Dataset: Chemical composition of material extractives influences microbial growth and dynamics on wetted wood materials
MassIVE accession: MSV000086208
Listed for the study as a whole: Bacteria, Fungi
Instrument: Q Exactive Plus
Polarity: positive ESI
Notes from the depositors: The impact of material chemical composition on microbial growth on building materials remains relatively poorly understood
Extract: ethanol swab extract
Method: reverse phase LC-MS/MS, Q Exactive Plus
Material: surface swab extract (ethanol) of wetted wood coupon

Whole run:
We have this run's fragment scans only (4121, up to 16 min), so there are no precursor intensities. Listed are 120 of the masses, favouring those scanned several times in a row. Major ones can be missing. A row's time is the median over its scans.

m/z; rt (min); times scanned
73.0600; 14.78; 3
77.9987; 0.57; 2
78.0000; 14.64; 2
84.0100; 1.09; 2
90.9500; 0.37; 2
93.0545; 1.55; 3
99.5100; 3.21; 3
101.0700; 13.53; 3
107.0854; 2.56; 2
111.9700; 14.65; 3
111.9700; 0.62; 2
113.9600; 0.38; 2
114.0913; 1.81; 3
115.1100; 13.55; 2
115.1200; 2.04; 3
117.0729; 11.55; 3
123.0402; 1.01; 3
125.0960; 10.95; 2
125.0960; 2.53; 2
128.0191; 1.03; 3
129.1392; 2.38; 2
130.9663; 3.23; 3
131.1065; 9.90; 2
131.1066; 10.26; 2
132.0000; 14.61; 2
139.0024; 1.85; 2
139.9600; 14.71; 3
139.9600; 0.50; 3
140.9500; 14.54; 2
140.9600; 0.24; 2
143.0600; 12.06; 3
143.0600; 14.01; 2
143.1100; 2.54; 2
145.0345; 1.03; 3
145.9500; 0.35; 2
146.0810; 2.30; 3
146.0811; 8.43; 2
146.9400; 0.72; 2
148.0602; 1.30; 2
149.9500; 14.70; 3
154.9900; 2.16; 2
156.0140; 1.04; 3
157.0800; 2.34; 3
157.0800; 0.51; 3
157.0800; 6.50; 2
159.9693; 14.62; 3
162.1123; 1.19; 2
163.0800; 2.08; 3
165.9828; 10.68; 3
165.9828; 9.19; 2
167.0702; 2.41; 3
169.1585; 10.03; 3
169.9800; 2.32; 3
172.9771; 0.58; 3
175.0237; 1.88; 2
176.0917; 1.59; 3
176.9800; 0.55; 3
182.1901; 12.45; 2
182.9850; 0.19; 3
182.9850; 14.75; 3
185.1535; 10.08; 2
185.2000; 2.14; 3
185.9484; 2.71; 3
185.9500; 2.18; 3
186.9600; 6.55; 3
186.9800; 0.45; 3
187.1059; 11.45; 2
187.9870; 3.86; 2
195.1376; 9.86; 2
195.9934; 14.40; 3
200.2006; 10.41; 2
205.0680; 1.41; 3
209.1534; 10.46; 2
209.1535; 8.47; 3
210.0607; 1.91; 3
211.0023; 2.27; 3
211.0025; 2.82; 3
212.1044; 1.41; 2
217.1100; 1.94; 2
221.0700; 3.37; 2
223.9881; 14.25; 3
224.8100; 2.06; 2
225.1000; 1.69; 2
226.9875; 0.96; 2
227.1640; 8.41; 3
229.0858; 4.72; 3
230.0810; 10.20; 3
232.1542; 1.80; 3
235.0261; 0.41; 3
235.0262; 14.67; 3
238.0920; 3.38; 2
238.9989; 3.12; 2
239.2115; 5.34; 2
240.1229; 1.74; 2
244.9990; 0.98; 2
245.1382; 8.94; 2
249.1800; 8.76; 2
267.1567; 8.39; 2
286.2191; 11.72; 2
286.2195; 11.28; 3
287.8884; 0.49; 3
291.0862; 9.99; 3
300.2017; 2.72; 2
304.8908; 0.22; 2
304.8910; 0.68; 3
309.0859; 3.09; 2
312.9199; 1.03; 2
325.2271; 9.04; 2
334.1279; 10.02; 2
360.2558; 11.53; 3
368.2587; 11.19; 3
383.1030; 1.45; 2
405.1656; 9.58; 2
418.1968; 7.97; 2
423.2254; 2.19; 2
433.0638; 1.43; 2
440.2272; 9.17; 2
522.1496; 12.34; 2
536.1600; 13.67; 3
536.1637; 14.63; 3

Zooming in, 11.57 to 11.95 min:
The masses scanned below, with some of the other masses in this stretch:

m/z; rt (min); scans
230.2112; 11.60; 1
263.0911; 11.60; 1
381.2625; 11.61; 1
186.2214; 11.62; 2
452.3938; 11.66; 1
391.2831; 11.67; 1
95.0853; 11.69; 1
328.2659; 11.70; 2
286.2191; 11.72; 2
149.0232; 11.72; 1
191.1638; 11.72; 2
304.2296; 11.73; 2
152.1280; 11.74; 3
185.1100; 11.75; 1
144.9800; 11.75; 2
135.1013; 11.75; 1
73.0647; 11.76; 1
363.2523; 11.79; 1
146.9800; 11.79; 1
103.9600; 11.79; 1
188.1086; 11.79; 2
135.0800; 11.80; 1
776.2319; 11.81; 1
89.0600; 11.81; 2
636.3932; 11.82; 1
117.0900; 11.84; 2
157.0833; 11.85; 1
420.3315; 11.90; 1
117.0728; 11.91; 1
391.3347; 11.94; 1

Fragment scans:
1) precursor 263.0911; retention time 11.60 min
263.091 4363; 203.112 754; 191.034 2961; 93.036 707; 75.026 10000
Composition C14H15O5+; not identified further. A better scan would help confirm this. Some main peaks are unassigned, so the spectrum may be mixed.

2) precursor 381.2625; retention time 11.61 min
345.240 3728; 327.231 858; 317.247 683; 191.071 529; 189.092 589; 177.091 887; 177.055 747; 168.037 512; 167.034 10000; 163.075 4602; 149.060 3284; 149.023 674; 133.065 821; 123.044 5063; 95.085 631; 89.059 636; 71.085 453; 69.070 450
Tentatively Phanerosporic acid, CC(O)CCCCCCCCCCCCCc1cc(O)cc(O)c1C(=O)O or a related isomer (C22H36O5, [M+H]+). (p = 0.52).
Candidates for C22H36O5 [M+H]+, with the chance of each: 0.32 Phanerosporic acid, CC(O)CCCCCCCCCCCCCc1cc(O)cc(O)c1C(=O)O | 0.68 none of these
Peak formulas, by exact mass: 69.070 C5H9+ | 71.085 C5H11+ | 95.085 C7H11+ | 123.044 C7H7O2+ | 133.065 C9H9O+ | 149.023 C8H5O3+ | 149.060 C9H9O2+ | 163.075 C10H11O2+ | 167.034 C8H7O4+ | 177.055 C10H9O3+ | 177.091 C11H13O2+ | 189.092 C12H13O2+ | 191.071 C11H11O3+ | 317.247 C21H33O2+ (CH2O2 + H2O lost) | 327.231 C22H31O2+ (3 H2O lost) | 345.240 C22H33O3+ (2 H2O lost)

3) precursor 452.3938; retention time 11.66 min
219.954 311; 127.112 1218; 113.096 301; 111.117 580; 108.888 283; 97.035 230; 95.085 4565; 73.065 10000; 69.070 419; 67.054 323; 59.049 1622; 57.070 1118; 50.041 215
By mass alone: 111.117 C8H15+, 59.049 C3H7O+, 57.070 C4H9+.

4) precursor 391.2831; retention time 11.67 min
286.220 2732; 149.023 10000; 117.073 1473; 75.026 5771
Tentative composition C24H39O4+. (p = 0.54).
Peak formulas, by exact mass: 149.023 C8H5O3+

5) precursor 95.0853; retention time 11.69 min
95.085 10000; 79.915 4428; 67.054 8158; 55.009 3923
Tentative composition C7H11+. May be an in-source fragment.

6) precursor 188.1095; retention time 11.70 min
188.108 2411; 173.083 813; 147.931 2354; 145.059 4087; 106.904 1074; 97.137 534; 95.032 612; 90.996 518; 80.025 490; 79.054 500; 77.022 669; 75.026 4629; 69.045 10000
Not annotated.

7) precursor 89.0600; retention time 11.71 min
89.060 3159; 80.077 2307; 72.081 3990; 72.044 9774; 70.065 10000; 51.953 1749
Not annotated.

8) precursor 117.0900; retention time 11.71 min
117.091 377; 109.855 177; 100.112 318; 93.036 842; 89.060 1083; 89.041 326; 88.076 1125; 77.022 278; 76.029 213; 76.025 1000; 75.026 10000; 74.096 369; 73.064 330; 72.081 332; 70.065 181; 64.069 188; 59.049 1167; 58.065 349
Tentative composition C6H13O2+. A better scan would help confirm this. Some main peaks are unassigned, so the spectrum may be mixed.

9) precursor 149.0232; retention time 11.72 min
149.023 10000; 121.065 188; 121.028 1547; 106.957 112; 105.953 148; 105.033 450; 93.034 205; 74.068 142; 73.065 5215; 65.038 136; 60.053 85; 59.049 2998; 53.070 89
Composition C8H5O3+; not identified further. A better scan would help confirm this.

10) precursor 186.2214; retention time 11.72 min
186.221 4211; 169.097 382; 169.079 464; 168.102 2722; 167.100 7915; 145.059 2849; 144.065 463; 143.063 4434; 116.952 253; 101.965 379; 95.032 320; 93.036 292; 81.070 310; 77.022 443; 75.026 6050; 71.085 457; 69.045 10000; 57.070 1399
By mass alone: 57.070 C4H9+.

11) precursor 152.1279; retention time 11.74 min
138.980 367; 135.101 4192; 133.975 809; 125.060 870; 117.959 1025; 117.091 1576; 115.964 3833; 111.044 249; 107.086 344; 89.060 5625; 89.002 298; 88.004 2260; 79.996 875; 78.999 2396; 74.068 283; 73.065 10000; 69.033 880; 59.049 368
Tentatively 2-(2-Ethoxyethoxy)ethanol, CCOCCOCCO (C6H14O3, [M+NH4]+). (p = 0.57).
Candidates for C6H14O3 [M+NH4]+, with the chance of each: 0.57 2-(2-Ethoxyethoxy)ethanol, CCOCCOCCO | 0.43 none of these
Peak formulas, by exact mass: 69.033 C4H5O+ | 73.065 C4H9O+ | 89.060 C4H9O2+ | 117.091 C6H13O2+ (H2O + NH3 lost) | 135.101 C6H15O3+ (NH3 lost)

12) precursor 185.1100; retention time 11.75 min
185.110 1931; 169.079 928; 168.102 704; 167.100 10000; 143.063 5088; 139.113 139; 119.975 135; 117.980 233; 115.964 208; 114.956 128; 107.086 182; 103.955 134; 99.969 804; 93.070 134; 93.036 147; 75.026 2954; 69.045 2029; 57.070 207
Precursor loses H2O to 167.100, C3H6 to 143.063. By mass alone: 69.045 C3H5N2+.

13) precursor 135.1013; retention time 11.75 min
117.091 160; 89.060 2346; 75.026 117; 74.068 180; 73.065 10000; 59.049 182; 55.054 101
Likely 2-(2-Ethoxyethoxy)ethanol, CCOCCOCCO (C6H14O3, [M+H]+). (p = 0.80).
Candidates for C6H14O3 [M+H]+, with the chance of each: 0.80 2-(2-Ethoxyethoxy)ethanol, CCOCCOCCO | 0.20 none of these
Peak formulas, by exact mass: 73.065 C4H9O+ (*CCOCC) | 89.060 C4H9O2+ (C2H6O lost)

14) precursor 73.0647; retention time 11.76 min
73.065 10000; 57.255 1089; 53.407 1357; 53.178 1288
Composition C4H9O+; not identified further. May be an in-source fragment.

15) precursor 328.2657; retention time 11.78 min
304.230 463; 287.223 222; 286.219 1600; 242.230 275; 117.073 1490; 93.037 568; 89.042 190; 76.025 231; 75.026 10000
Formula candidates: C19H38NOS+ 0.38. Precursor loses C3H6 to 286.219.

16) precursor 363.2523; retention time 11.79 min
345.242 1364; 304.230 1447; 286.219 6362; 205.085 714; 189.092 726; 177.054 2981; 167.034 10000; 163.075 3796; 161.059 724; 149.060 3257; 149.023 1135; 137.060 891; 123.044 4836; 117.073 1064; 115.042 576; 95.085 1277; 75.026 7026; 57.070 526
Composition C22H35O4+; not identified further. (p = 1.00).
Candidates for C22H34O4 [M+H]+, with the chance of each: 0.13 6,8-dihydroxy-3-tridecyl-3,4-dihydroisochromen-1-one, CCCCCCCCCCCCCC1Cc2cc(O)cc(O)c2C(=O)O1 | 0.09 2,4-Dihydroxy-6-(8-pentadecenyl)benzoic acid, CCCCCCC=CCCCCCCCc1cc(O)cc(O)c1C(=O)O | 0.78 none of these
Peak formulas, by exact mass: 57.070 C4H9+ | 95.085 C7H11+ | 123.044 C7H7O2+ | 137.060 C8H9O2+ | 149.023 C8H5O3+ | 149.060 C9H9O2+ | 161.059 C10H9O2+ | 163.075 C10H11O2+ | 167.034 C8H7O4+ (C14H28 lost) | 177.054 C10H9O3+ (C12H26O lost) | 189.092 C12H13O2+ (C10H22O2 lost) | 205.085 C12H13O3+ (C10H22O lost) | 345.242 C22H33O3+ (H2O lost)

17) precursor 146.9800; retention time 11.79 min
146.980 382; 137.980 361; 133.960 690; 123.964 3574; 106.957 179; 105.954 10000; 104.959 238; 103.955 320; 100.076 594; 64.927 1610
Reads as inorganic or metal-containing ion. A better scan would help confirm this. (p = 0.69)

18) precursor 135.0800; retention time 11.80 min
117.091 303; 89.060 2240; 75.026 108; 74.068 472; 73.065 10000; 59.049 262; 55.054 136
Composition C9H11O+; not identified further.

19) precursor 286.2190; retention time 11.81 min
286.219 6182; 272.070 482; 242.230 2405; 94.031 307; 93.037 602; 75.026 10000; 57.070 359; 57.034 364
Formula candidates: C16H32NOS+ 0.71. Top candidate: [M+H]+ of C16H31NOS. Under C16H32NOS+: fragment formulas: 93.037 C3H9OS+, 75.026 C3H7S+.

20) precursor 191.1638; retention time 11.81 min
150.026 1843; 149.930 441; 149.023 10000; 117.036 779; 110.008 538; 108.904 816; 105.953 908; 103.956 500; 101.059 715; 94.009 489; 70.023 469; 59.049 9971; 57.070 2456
C10H23O3+; most likely C10H22O3 as [M+H]+. No structure assigned. (p = 0.95).
Candidates for C10H22O3 [M+H]+, with the chance of each: 0.17 1-(1-butoxypropan-2-yloxy)propan-2-ol, CCCCOCC(C)OCC(C)O | 0.03 3-(3-butoxypropoxy)propan-1-ol, CCCCOCCCOCCCO (in silico) | 0.80 none of these
Peak formulas, by exact mass: 57.070 C4H9+ (C6H14O3 lost) | 59.049 C3H7O+ (C7H16O2 lost) | 101.059 C5H9O2+

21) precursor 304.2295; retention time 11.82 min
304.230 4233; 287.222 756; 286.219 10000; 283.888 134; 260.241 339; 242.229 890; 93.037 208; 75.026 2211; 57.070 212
Formula candidates: C19H30NO2+ 0.73; C16H34NO2S+ 0.27. Top candidate: [M+H]+ of C19H29NO2. Precursor loses H2O to 286.219.

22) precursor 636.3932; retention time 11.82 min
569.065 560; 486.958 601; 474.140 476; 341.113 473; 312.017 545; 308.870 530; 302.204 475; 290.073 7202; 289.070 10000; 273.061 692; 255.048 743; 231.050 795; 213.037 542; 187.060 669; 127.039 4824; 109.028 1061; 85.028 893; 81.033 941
Tentative composition C31H58NO12+. (p = 0.51).
Peak formulas, by exact mass: 81.033 C5H5O+ | 85.028 C4H5O2+ | 109.028 C6H5O2+ | 127.039 C6H7O3+ | 187.060 C8H11O5+ | 213.037 C9H9O6+ | 231.050 C9H11O7+ | 255.048 C11H11O7+ | 273.061 C11H13O8+ | 289.070 C15H13O6+ | 290.073 C7H16NO11+

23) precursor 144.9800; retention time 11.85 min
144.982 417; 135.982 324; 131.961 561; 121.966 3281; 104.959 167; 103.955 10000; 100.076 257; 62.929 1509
Reads as inorganic or metal-containing ion. (p = 0.80)

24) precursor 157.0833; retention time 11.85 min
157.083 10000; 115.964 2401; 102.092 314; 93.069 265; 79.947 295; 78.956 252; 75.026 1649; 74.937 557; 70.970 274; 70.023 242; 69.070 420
Composition C6H14NaO3+; not identified further. This ion alone may not settle the call.

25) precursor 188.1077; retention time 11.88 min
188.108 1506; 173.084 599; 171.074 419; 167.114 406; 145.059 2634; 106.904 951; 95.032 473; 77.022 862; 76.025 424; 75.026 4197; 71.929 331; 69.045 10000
No annotation.

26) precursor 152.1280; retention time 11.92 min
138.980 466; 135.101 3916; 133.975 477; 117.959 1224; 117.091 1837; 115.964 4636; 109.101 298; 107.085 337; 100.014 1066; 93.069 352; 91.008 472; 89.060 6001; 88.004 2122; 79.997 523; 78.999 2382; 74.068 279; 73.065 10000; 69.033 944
Tentatively 2-(2-Ethoxyethoxy)ethanol, CCOCCOCCO (C6H14O3, [M+NH4]+). (p = 0.58).
Candidates for C6H14O3 [M+NH4]+, with the chance of each: 0.58 2-(2-Ethoxyethoxy)ethanol, CCOCCOCCO | 0.42 none of these
Peak formulas, by exact mass: 69.033 C4H5O+ | 73.065 C4H9O+ | 89.060 C4H9O2+ | 117.091 C6H13O2+ (H2O + NH3 lost) | 135.101 C6H15O3+ (NH3 lost)

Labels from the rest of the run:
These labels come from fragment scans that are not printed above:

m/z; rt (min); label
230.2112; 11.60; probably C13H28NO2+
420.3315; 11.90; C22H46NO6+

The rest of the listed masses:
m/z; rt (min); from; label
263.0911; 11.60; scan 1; probably C14H15O5+ (the spectrum may be mixed)
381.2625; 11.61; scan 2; tentatively Phanerosporic acid or an isomer, C22H36O5 [M+H]+
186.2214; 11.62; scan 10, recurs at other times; unknown (perhaps background, or a peak's tail)
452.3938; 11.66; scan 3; unknown
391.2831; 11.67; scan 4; tentatively C24H39O4+
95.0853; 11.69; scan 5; tentatively C7H11+
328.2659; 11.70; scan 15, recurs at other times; unknown (perhaps background, or a peak's tail)
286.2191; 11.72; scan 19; unknown
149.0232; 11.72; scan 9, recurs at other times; probably C8H5O3+ (perhaps background, or a peak's tail)
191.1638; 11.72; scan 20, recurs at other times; probably C10H22O3 [M+H]+ (perhaps background, or a peak's tail)
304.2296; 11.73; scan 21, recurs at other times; unknown (perhaps background, or a peak's tail)
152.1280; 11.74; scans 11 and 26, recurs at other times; tentatively 2-(2-Ethoxyethoxy)ethanol, C6H14O3 [M+NH4]+, usually a lab contaminant (perhaps background, or a peak's tail)
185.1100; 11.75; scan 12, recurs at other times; unknown (perhaps background, or a peak's tail)
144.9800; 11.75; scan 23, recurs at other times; probably an inorganic or metal-containing ion (perhaps background, or a peak's tail)
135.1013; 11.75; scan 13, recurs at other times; likely 2-(2-Ethoxyethoxy)ethanol, C6H14O3 [M+H]+, usually a lab contaminant (perhaps background, or a peak's tail)
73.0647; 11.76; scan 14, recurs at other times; probably C4H9O+ (perhaps background, or a peak's tail)
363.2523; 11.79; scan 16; C22H35O4+
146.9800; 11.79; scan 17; probably an inorganic or metal-containing ion
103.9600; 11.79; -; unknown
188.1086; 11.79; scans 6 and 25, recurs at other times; unknown (perhaps background, or a peak's tail)
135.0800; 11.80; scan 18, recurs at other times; probably C9H11O+ (perhaps background, or a peak's tail)
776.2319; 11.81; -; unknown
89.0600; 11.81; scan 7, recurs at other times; unknown (perhaps background, or a peak's tail)
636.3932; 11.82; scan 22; tentatively C31H58NO12+
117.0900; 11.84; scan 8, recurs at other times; tentatively C6H13O2+ (the spectrum may be mixed) (perhaps background, or a peak's tail)
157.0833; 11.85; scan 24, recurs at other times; probably C6H14NaO3+ (perhaps background, or a peak's tail)
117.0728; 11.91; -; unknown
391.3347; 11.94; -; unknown